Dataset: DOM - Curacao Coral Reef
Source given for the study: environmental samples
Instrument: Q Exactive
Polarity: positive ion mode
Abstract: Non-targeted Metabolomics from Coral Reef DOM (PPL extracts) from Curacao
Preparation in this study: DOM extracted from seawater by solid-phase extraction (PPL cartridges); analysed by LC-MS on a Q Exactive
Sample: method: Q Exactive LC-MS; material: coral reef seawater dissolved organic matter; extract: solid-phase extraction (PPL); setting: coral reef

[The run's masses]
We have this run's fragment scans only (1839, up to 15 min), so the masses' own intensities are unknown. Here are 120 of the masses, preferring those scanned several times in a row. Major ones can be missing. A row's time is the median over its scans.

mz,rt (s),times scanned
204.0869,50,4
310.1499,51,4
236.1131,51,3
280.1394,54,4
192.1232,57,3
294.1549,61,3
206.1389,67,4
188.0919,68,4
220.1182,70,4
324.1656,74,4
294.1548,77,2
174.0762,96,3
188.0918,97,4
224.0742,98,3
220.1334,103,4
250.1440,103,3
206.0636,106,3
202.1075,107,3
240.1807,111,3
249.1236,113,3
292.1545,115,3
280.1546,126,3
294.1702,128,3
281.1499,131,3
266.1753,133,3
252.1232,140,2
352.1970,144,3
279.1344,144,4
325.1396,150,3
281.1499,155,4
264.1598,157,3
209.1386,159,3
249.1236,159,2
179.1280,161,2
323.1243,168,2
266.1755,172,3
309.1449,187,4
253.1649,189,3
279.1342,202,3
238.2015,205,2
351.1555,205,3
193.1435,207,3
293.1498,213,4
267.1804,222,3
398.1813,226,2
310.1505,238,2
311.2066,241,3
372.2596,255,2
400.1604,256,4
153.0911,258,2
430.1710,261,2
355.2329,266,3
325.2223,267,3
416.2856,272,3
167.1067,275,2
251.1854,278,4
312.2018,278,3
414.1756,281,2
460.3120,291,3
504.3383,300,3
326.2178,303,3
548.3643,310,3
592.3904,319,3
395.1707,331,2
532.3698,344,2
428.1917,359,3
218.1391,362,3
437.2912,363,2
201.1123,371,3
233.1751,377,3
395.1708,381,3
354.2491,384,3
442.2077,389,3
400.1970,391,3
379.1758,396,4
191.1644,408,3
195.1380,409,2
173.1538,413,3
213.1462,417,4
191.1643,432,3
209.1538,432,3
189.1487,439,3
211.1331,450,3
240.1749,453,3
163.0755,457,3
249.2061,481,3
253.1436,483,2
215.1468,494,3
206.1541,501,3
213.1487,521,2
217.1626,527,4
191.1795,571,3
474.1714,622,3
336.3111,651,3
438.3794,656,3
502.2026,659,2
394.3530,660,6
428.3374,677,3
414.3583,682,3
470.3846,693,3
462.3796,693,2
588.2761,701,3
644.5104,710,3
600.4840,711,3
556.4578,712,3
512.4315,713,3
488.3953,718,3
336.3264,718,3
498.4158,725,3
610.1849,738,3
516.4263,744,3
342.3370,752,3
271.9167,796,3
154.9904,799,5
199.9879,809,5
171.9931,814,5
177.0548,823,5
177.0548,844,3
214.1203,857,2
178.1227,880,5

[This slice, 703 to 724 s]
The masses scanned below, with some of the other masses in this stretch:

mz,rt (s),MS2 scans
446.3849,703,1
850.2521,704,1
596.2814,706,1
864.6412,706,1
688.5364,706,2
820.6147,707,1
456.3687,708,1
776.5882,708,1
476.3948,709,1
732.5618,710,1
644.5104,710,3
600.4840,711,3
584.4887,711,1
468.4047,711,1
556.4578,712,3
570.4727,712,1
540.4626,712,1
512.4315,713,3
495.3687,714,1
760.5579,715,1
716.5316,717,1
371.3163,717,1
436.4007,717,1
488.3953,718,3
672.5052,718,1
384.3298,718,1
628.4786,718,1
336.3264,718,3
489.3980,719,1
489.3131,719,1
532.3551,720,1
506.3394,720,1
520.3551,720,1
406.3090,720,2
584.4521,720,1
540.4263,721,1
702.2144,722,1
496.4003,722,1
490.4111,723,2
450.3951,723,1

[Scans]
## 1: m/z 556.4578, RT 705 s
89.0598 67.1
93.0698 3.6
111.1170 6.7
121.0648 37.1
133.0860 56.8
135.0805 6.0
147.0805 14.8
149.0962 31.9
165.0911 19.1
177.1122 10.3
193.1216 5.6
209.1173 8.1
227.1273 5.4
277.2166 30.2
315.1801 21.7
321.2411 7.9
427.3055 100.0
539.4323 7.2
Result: Ion C32H62NO6+, likely [M+NH4]+ of C32H58O6; structure open. (p = 0.98).
Possible structures for C32H58O6 [M+NH4]+ (probability): CC(C)(C)CC(C)(C)c1ccc(OCCOCCOCCOCCOCCO)c(C(C)(C)CC(C)(C)C)c1 (in silico): 0.06; CCCCCCCCOCCOCCOCCOCCOCCOc1ccc(C(C)(C)CC(C)(C)C)cc1 (in silico): 0.05; not listed: 0.89
Peaks: 539.4323 = C32H59O6+; 427.3055 = C24H43O6+; 315.1801 = C16H27O6+; 277.2166 = C18H29O2+; 227.1273 = C12H19O4+; 209.1173 = C12H17O3+; 193.1216 = C12H17O2+; 165.0911 = C10H13O2+; 149.0962 = C10H13O+; 147.0805 = C10H11O+; 135.0805 = C9H11O+; 121.0648 = C8H9O+; 111.1170 = C8H15+

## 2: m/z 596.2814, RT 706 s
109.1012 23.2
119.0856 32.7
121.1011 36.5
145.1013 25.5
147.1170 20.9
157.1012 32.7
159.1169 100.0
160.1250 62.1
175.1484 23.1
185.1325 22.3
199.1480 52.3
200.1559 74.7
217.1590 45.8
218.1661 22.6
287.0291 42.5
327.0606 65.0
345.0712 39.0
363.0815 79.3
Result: Small ions: 159.1169 C12H15+, 157.1012 C12H13+, 147.1170 C11H15+, 145.1013 C11H13+, 121.1011 C9H13+, 119.0856 C9H11+, 109.1012 C8H13+. Candidate ion formulas, none certain: C28H42N3O11+, score 0.16. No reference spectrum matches.

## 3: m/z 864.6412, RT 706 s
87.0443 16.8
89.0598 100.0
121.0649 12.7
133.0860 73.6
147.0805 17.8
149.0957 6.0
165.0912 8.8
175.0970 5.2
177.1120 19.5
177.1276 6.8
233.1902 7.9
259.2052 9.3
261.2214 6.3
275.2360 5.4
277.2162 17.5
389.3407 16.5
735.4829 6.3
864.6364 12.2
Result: Small ions: 165.0912 C10H13O2+, 149.0957 C10H13O+, 133.0860 C6H13O3+, 121.0649 C8H9O+, 89.0598 C4H9O2+, 87.0443 C4H7O2+. Commonly read as 133.0860 (polyethylene glycol unit), 89.0598 (polyethylene glycol unit), though other structures fit. No formula scored well. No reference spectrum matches.

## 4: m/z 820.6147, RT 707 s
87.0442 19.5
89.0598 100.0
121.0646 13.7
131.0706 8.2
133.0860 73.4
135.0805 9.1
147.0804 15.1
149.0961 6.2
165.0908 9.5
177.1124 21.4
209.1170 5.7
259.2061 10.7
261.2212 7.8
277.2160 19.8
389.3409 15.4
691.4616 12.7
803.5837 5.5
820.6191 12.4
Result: Ion C44H86NO12+, likely [M+NH4]+ of C44H82O12; structure open. (p = 0.77).
Possible structures for C44H82O12 [M+NH4]+ (probability): CC(C)(C)CC(C)(C)c1ccc(OCCOCCOCCOCCOCCOCCOCCOCCOCCOCCOCCO)c(C(C)(C)CC(C)(C)C)c1 (in silico): 0.10; not listed: 0.90
Peaks: 820.6191 = C44H86NO12+ (precursor); 691.4616 = C36H67O12+; 389.3409 = C26H45O2+; 277.2160 = C18H29O2+; 261.2212 = C18H29O+; 259.2061 = C18H27O+; 209.1170 = C12H17O3+; 165.0908 = C10H13O2+; 149.0961 = C10H13O+; 147.0804 = C10H11O+; 135.0805 = C9H11O+; 131.0706 = C6H11O3+; 121.0646 = C8H9O+; 87.0442 = C4H7O2+

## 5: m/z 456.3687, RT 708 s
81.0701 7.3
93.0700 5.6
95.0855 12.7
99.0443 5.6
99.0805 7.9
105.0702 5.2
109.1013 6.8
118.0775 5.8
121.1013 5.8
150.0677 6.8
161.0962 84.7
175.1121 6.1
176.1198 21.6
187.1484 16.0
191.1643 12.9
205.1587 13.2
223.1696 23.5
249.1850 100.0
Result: Tentative composition C26H50NO5+. Another ion of the same compound would help confirm this. (p = 0.71).
Peaks: 249.1850 = C16H25O2+; 223.1696 = C14H23O2+; 205.1587 = C14H21O+; 191.1643 = C10H23O3+; 187.1484 = C14H19+; 176.1198 = C12H16O+•; 175.1121 = C12H15O+; 161.0962 = C11H13O+; 121.1013 = C9H13+; 109.1013 = C8H13+; 105.0702 = C8H9+; 99.0805 = C6H11O+; 99.0443 = C5H7O2+; 95.0855 = C7H11+; 93.0700 = C7H9+; 81.0701 = C6H9+

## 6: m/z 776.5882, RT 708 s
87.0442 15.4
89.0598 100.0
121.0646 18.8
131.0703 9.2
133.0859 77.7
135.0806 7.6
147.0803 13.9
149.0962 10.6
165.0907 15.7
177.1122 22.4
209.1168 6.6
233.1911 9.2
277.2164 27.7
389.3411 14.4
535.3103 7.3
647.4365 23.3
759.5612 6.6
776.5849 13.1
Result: Ion C42H82NO11+, likely [M+NH4]+ of C42H78O11; structure open. (p = 0.75).
Peaks: 776.5849 = C42H82NO11+ (precursor); 759.5612 = C42H79O11+; 647.4365 = C34H63O11+; 535.3103 = C26H47O11+; 389.3411 = C26H45O2+; 277.2164 = C18H29O2+; 209.1168 = C12H17O3+; 165.0907 = C10H13O2+; 149.0962 = C10H13O+; 147.0803 = C10H11O+; 135.0806 = C9H11O+; 131.0703 = C6H11O3+; 121.0646 = C8H9O+; 87.0442 = C4H7O2+

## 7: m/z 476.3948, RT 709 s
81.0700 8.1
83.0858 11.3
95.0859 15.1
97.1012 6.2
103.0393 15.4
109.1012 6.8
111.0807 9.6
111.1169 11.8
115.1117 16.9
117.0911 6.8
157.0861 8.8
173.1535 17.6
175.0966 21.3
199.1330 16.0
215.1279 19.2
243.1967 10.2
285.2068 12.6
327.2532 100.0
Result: Tentative composition C26H54NO6+. This scan alone may not settle the call. (p = 0.71).
Peaks: 215.1279 = C11H19O4+; 199.1330 = C11H19O3+; 175.0966 = C8H15O4+; 173.1535 = C10H21O2+; 157.0861 = C8H13O3+; 117.0911 = C6H13O2+; 115.1117 = C7H15O+; 111.1169 = C8H15+; 111.0807 = C7H11O+; 109.1012 = C8H13+; 103.0393 = C4H7O3+; 97.1012 = C7H13+; 95.0859 = C7H11+; 83.0858 = C6H11+; 81.0700 = C6H9+

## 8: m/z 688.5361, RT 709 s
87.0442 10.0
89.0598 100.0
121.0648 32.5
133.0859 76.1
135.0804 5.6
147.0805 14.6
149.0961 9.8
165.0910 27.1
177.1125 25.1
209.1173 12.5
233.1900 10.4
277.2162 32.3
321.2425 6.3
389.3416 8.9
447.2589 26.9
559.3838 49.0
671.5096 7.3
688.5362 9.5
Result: Ion formula C38H74NO9+; adduct and structure open. (p = 0.94).
Peaks: 688.5362 = C38H74NO9+ (precursor); 671.5096 = C38H71O9+; 559.3838 = C30H55O9+; 447.2589 = C22H39O9+; 321.2425 = C20H33O3+; 277.2162 = C18H29O2+; 233.1900 = C16H25O+; 209.1173 = C12H17O3+; 165.0910 = C10H13O2+; 149.0961 = C10H13O+; 147.0805 = C10H11O+; 135.0804 = C9H11O+; 121.0648 = C8H9O+; 87.0442 = C4H7O2+

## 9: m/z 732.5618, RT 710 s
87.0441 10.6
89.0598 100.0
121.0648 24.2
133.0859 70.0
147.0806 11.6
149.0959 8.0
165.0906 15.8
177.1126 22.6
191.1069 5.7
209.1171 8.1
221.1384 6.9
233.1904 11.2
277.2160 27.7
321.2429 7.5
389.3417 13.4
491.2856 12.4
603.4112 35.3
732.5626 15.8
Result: Ion formula C40H78NO10+; adduct and structure open. (p = 0.97).
Peaks: 732.5626 = C40H78NO10+ (precursor); 603.4112 = C32H59O10+; 491.2856 = C24H43O10+; 389.3417 = C26H45O2+; 321.2429 = C20H33O3+; 277.2160 = C18H29O2+; 233.1904 = C16H25O+; 209.1171 = C12H17O3+; 191.1069 = C12H15O2+; 165.0906 = C10H13O2+; 149.0959 = C10H13O+; 147.0806 = C10H11O+; 121.0648 = C8H9O+; 87.0441 = C4H7O2+

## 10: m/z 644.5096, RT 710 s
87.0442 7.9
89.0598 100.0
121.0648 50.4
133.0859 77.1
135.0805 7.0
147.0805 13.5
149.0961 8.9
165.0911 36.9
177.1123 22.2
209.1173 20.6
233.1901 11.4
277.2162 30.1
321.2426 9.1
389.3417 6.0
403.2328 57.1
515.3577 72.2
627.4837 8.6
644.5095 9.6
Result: Ion formula C36H70NO8+; adduct and structure open. (p = 0.99). Likely class: Benzene and substituted derivatives.
Peaks: 644.5095 = C36H70NO8+ (precursor); 627.4837 = C36H67O8+; 515.3577 = C28H51O8+; 403.2328 = C20H35O8+; 321.2426 = C20H33O3+; 277.2162 = C18H29O2+; 233.1901 = C16H25O+; 209.1173 = C12H17O3+; 165.0911 = C10H13O2+; 149.0961 = C10H13O+; 147.0805 = C10H11O+; 135.0805 = C9H11O+; 121.0648 = C8H9O+; 87.0442 = C4H7O2+

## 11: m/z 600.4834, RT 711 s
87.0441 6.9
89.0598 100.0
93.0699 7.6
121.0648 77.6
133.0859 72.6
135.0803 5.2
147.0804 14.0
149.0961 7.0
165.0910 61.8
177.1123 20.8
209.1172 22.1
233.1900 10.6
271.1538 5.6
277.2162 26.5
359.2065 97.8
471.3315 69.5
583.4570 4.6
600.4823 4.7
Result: Ion C34H66NO7+, likely [M+NH4]+ of C34H62O7; structure open. (p = 0.99). Likely class: Benzene and substituted derivatives.
Possible structures for C34H62O7 [M+NH4]+ (probability): CC(C)(C)CC(C)(C)c1ccc(OCCOCCOCCOCCOCCOCCO)c(C(C)(C)CC(C)(C)C)c1 (in silico): 0.06; CCCCCCCCOCCOCCOCCOCCOCCOCCOc1ccc(C(C)(C)CC(C)(C)C)cc1 (in silico): 0.05; not listed: 0.89
Peaks: 600.4823 = C34H66NO7+ (precursor); 583.4570 = C34H63O7+; 471.3315 = C26H47O7+; 359.2065 = C18H31O7+; 277.2162 = C18H29O2+; 271.1538 = C14H23O5+; 233.1900 = C16H25O+; 209.1172 = C12H17O3+; 165.0910 = C10H13O2+; 149.0961 = C10H13O+; 147.0804 = C10H11O+; 135.0803 = C9H11O+; 121.0648 = C8H9O+; 93.0699 = C7H9+; 87.0441 = C4H7O2+

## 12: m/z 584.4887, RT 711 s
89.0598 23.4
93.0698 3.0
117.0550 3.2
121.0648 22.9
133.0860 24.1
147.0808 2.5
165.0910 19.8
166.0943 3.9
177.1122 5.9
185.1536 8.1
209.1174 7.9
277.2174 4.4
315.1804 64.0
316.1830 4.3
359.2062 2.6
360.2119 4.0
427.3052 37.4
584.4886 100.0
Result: Ion C34H66NO6+, likely [M+NH4]+ of C34H62O6; structure open. (p = 0.92).
Peaks: 584.4886 = C34H66NO6+ (precursor); 427.3052 = C24H43O6+; 315.1804 = C16H27O6+; 209.1174 = C12H17O3+; 185.1536 = C11H21O2+; 165.0910 = C10H13O2+; 121.0648 = C8H9O+; 117.0550 = C5H9O3+; 93.0698 = C7H9+

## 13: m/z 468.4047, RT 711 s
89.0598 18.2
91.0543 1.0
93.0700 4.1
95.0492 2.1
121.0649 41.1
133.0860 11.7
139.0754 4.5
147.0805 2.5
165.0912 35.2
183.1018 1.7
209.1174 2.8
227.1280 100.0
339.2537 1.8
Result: Tentative composition C28H54NO4+. (p = 0.81).
Peaks: 227.1280 = C12H19O4+; 165.0912 = C10H13O2+; 139.0754 = C8H11O2+; 121.0649 = C8H9O+; 93.0700 = C7H9+

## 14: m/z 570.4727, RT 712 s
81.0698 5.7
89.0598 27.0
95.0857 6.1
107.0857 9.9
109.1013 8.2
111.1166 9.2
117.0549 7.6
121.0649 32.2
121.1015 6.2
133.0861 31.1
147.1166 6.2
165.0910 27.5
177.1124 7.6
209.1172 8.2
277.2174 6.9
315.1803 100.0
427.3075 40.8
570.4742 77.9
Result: Ion C33H64NO6+, likely [M+NH4]+ of C33H60O6; structure open. (p = 0.95).
Peaks: 570.4742 = C33H64NO6+ (precursor); 315.1803 = C16H27O6+; 209.1172 = C12H17O3+; 165.0910 = C10H13O2+; 147.1166 = C11H15+; 121.1015 = C9H13+; 121.0649 = C8H9O+; 117.0549 = C5H9O3+; 111.1166 = C8H15+; 109.1013 = C8H13+; 107.0857 = C8H11+; 95.0857 = C7H11+; 81.0698 = C6H9+

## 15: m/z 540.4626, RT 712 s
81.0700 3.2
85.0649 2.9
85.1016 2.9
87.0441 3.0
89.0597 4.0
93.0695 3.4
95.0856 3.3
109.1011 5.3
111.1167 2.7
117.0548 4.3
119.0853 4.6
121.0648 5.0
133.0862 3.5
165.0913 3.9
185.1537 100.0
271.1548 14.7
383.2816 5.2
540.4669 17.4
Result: Tentative composition C32H62NO5+. (p = 0.57).
Peaks: 540.4669 = C32H62NO5+ (precursor); 271.1548 = C14H23O5+; 185.1537 = C11H21O2+; 121.0648 = C8H9O+; 119.0853 = C9H11+; 117.0548 = C5H9O3+; 109.1011 = C8H13+

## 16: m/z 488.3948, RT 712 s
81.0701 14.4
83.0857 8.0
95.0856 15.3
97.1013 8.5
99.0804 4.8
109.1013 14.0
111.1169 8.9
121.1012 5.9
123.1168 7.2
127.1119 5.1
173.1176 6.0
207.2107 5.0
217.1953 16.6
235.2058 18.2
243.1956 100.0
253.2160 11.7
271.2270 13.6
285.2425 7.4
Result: Ion formula C27H54NO6+; adduct and structure open. This scan alone may not settle the call. (p = 0.96).
Peaks: 285.2425 = C17H33O3+; 271.2270 = C16H31O3+; 253.2160 = C16H29O2+; 243.1956 = C14H27O3+; 235.2058 = C16H27O+; 217.1953 = C16H25+; 207.2107 = C15H27+; 173.1176 = C9H17O3+; 127.1119 = C8H15O+; 123.1168 = C9H15+; 121.1012 = C9H13+; 111.1169 = C8H15+; 109.1013 = C8H13+; 99.0804 = C6H11O+; 97.1013 = C7H13+; 95.0856 = C7H11+; 83.0857 = C6H11+; 81.0701 = C6H9+

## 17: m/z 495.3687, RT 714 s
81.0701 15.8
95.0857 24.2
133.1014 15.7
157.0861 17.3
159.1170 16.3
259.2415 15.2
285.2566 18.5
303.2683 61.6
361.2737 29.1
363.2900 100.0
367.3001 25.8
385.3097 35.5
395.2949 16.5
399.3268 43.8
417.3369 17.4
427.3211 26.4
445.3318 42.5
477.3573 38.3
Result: Ion formula C29H51O6+; adduct and structure open. (p = 0.98).
Peaks: 477.3573 = C29H49O5+; 445.3318 = C28H45O4+; 427.3211 = C28H43O3+; 417.3369 = C27H45O3+; 399.3268 = C27H43O2+; 395.2949 = C27H39O2+; 385.3097 = C26H41O2+; 367.3001 = C26H39O+; 363.2900 = C23H39O3+; 361.2737 = C23H37O3+; 303.2683 = C21H35O+; 259.2415 = C19H31+; 159.1170 = C12H15+; 157.0861 = C8H13O3+; 133.1014 = C10H13+; 95.0857 = C7H11+; 81.0701 = C6H9+

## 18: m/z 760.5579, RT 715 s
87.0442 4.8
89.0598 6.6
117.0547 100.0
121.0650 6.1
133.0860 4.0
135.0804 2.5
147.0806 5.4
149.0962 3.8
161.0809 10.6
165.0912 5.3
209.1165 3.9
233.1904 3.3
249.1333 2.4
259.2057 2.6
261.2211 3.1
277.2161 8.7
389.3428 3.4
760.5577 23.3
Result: Small ions: 165.0912 C10H13O2+, 161.0809 C7H13O4+, 121.0650 C8H9O+, 117.0547 C5H9O3+, 89.0598 C4H9O2+. No formula scored well. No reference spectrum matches.

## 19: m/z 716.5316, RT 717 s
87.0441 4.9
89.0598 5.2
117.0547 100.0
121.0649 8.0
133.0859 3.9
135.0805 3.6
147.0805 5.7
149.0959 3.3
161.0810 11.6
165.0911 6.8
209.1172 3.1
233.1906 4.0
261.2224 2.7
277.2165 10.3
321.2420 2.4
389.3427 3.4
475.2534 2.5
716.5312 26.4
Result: Candidate ion formulas, none certain: C39H74NO10+, score 0.84. If C39H74NO10+: peaks explained: 277.2165 C18H29O2+, 233.1906 C16H25O+, 165.0911 C10H13O2+, 161.0810 C7H13O4+, 147.0805 C10H11O+, 121.0649 C8H9O+, 117.0547 C5H9O3+, 87.0441 C4H7O2+. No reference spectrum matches.

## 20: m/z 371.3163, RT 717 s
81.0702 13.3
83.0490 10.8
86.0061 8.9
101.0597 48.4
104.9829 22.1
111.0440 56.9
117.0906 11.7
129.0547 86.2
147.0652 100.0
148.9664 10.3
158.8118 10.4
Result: Tentatively Di(2-ethylhexyl) adipate, CCCCC(CC)COC(=O)CCCCC(=O)OCC(CC)CCCC (C22H42O4, [M+H]+). (p = 0.69). Likely class: Fatty Acyls.
Possible structures for C22H42O4 [M+H]+ (probability): Di(2-ethylhexyl) adipate, CCCCC(CC)COC(=O)CCCCC(=O)OCC(CC)CCCC: 0.69; bis(2,2,4-trimethylpentyl) hexanedioate, CC(C)CC(C)(C)COC(=O)CCCCC(=O)OCC(C)(C)CC(C)C: 0.05; Dioctyl adipate, CCCCCCCCOC(=O)CCCCC(=O)OCCCCCCCC: 0.04; not listed: 0.22
Peaks: 147.0652 = C6H11O4+; 129.0547 = C6H9O3+; 117.0906 = C6H13O2+; 111.0440 = C6H7O2+; 101.0597 = C5H9O2+; 83.0490 = C5H7O+; 81.0702 = C6H9+

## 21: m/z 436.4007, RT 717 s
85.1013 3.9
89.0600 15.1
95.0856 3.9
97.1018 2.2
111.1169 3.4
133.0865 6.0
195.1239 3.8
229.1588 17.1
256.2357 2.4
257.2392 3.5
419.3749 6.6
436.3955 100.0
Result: Mass differences fit NH3 to 419.3749. Small ions: 111.1169 C8H15+, 95.0856 C7H11+, 89.0600 C4H9O2+, 85.1013 C6H13+. Commonly read as 89.0600 (polyethylene glycol unit), though other structures fit. No formula scored well. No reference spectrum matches.

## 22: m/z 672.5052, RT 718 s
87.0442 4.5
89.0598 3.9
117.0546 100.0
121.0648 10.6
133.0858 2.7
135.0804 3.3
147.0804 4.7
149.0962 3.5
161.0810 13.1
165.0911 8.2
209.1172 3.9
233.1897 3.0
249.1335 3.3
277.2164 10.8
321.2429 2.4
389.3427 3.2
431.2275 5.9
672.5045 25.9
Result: Candidate ion formulas, none certain: C37H70NO9+, score 0.80. The first would be C37H66O9 as [M+NH4]+. If C37H70NO9+: fragments: 431.2275 C21H35O9+, 277.2164 C18H29O2+, 165.0911 C10H13O2+, 161.0810 C7H13O4+, 147.0804 C10H11O+, 121.0648 C8H9O+, 117.0546 C5H9O3+, 87.0442 C4H7O2+. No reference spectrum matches.

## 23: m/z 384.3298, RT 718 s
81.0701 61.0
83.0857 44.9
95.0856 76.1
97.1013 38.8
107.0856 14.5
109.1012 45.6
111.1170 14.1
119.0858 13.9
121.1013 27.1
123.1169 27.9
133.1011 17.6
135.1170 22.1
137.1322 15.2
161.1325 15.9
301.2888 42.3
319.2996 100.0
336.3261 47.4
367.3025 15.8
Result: Ion C23H46NOS+, likely [M+H]+ of C23H45NOS; structure open. (p = 0.85).
Peaks: 367.3025 = C23H43OS+; 336.3261 = C22H42NO+; 319.2996 = C22H39O+; 301.2888 = C22H37+; 161.1325 = C12H17+; 137.1322 = C10H17+; 135.1170 = C10H15+; 133.1011 = C10H13+; 123.1169 = C9H15+; 121.1013 = C9H13+; 119.0858 = C9H11+; 111.1170 = C8H15+; 109.1012 = C8H13+; 107.0856 = C8H11+; 97.1013 = C7H13+; 95.0856 = C7H11+; 83.0857 = C6H11+; 81.0701 = C6H9+

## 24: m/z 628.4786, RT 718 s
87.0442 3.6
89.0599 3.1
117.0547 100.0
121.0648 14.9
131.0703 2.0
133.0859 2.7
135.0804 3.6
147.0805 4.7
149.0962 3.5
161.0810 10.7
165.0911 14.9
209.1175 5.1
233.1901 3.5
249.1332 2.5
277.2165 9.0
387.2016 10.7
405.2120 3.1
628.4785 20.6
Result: Candidate ion formulas, none certain: C35H66NO8+, score 0.82. If C35H66NO8+: fragments: 387.2016 C19H31O8+, 277.2165 C18H29O2+, 209.1175 C12H17O3+, 165.0911 C10H13O2+, 161.0810 C7H13O4+, 147.0805 C10H11O+, 121.0648 C8H9O+, 117.0547 C5H9O3+. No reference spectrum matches.

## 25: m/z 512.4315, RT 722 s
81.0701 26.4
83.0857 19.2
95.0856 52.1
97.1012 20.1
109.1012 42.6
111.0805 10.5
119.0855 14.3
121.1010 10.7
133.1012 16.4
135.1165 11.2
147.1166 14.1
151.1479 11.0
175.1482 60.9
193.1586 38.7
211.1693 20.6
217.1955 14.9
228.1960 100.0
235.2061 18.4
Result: Tentative composition C30H58NO5+. (p = 0.88).
Peaks: 235.2061 = C16H27O+; 228.1960 = C13H26NO2+; 217.1955 = C16H25+; 211.1693 = C13H23O2+; 193.1586 = C13H21O+; 175.1482 = C13H19+; 151.1479 = C11H19+; 147.1166 = C11H15+; 135.1165 = C10H15+; 133.1012 = C10H13+; 121.1010 = C9H13+; 119.0855 = C9H11+; 111.0805 = C7H11O+; 109.1012 = C8H13+; 97.1012 = C7H13+; 95.0856 = C7H11+; 83.0857 = C6H11+; 81.0701 = C6H9+

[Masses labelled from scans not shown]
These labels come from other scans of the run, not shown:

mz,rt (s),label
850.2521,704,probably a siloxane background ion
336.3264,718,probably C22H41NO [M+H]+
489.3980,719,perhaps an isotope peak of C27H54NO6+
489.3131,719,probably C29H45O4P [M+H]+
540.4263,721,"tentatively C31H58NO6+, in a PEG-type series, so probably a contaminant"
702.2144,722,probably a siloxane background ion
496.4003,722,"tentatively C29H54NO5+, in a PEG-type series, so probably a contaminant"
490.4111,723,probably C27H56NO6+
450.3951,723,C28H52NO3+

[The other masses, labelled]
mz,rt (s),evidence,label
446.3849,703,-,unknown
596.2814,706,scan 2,unknown
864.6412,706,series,"probably an ethoxylated polymer, in a series with steps of C2H4O"
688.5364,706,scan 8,"C38H74NO9+, in a PEG-type series, so probably a contaminant"
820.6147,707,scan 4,"probably C44H82O12 [M+NH4]+, in a PEG-type series, so probably a contaminant"
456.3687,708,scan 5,tentatively C26H50NO5+
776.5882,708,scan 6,"probably C42H78O11 [M+NH4]+, in a PEG-type series, so probably a contaminant"
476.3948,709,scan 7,tentatively C26H54NO6+
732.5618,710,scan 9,"C40H78NO10+, in a PEG-type series, so probably a contaminant"
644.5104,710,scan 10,"C36H70NO8+, in a PEG-type series, so probably a contaminant"
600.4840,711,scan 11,"probably C34H62O7 [M+NH4]+, in a PEG-type series, so probably a contaminant"
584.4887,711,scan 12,probably C34H62O6 [M+NH4]+
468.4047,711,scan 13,"tentatively C28H54NO4+, in a PEG-type series, so probably a contaminant"
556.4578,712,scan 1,"probably C32H58O6 [M+NH4]+, in a PEG-type series, so probably a contaminant"
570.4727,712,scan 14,probably C33H60O6 [M+NH4]+
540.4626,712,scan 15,tentatively C32H62NO5+
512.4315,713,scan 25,"tentatively C30H58NO5+, in a PEG-type series, so probably a contaminant"
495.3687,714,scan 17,C29H51O6+
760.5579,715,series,"probably an ethoxylated polymer, in a series with steps of C2H4O"
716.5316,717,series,"probably an ethoxylated polymer, in a series with steps of C2H4O"
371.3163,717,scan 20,"tentatively Di(2-ethylhexyl) adipate, C22H42O4 [M+H]+, usually a lab contaminant"
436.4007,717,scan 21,unknown
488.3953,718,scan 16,probably C27H54NO6+
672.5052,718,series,"probably an ethoxylated polymer, in a series with steps of C2H4O"
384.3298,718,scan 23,probably C23H45NOS [M+H]+
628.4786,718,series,"probably an ethoxylated polymer, in a series with steps of C2H4O"
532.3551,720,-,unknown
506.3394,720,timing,probably [M+NH4]+ of the molecule that gives 489.3131 (C29H45O4P)
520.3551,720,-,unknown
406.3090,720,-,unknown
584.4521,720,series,"probably an ethoxylated polymer, in a series with steps of C2H4O"

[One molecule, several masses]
- At 719 s, 2 masses probably come from one molecule, C29H45O4P: 489.3131 [M+H]+ and 506.3394 [M+NH4]+.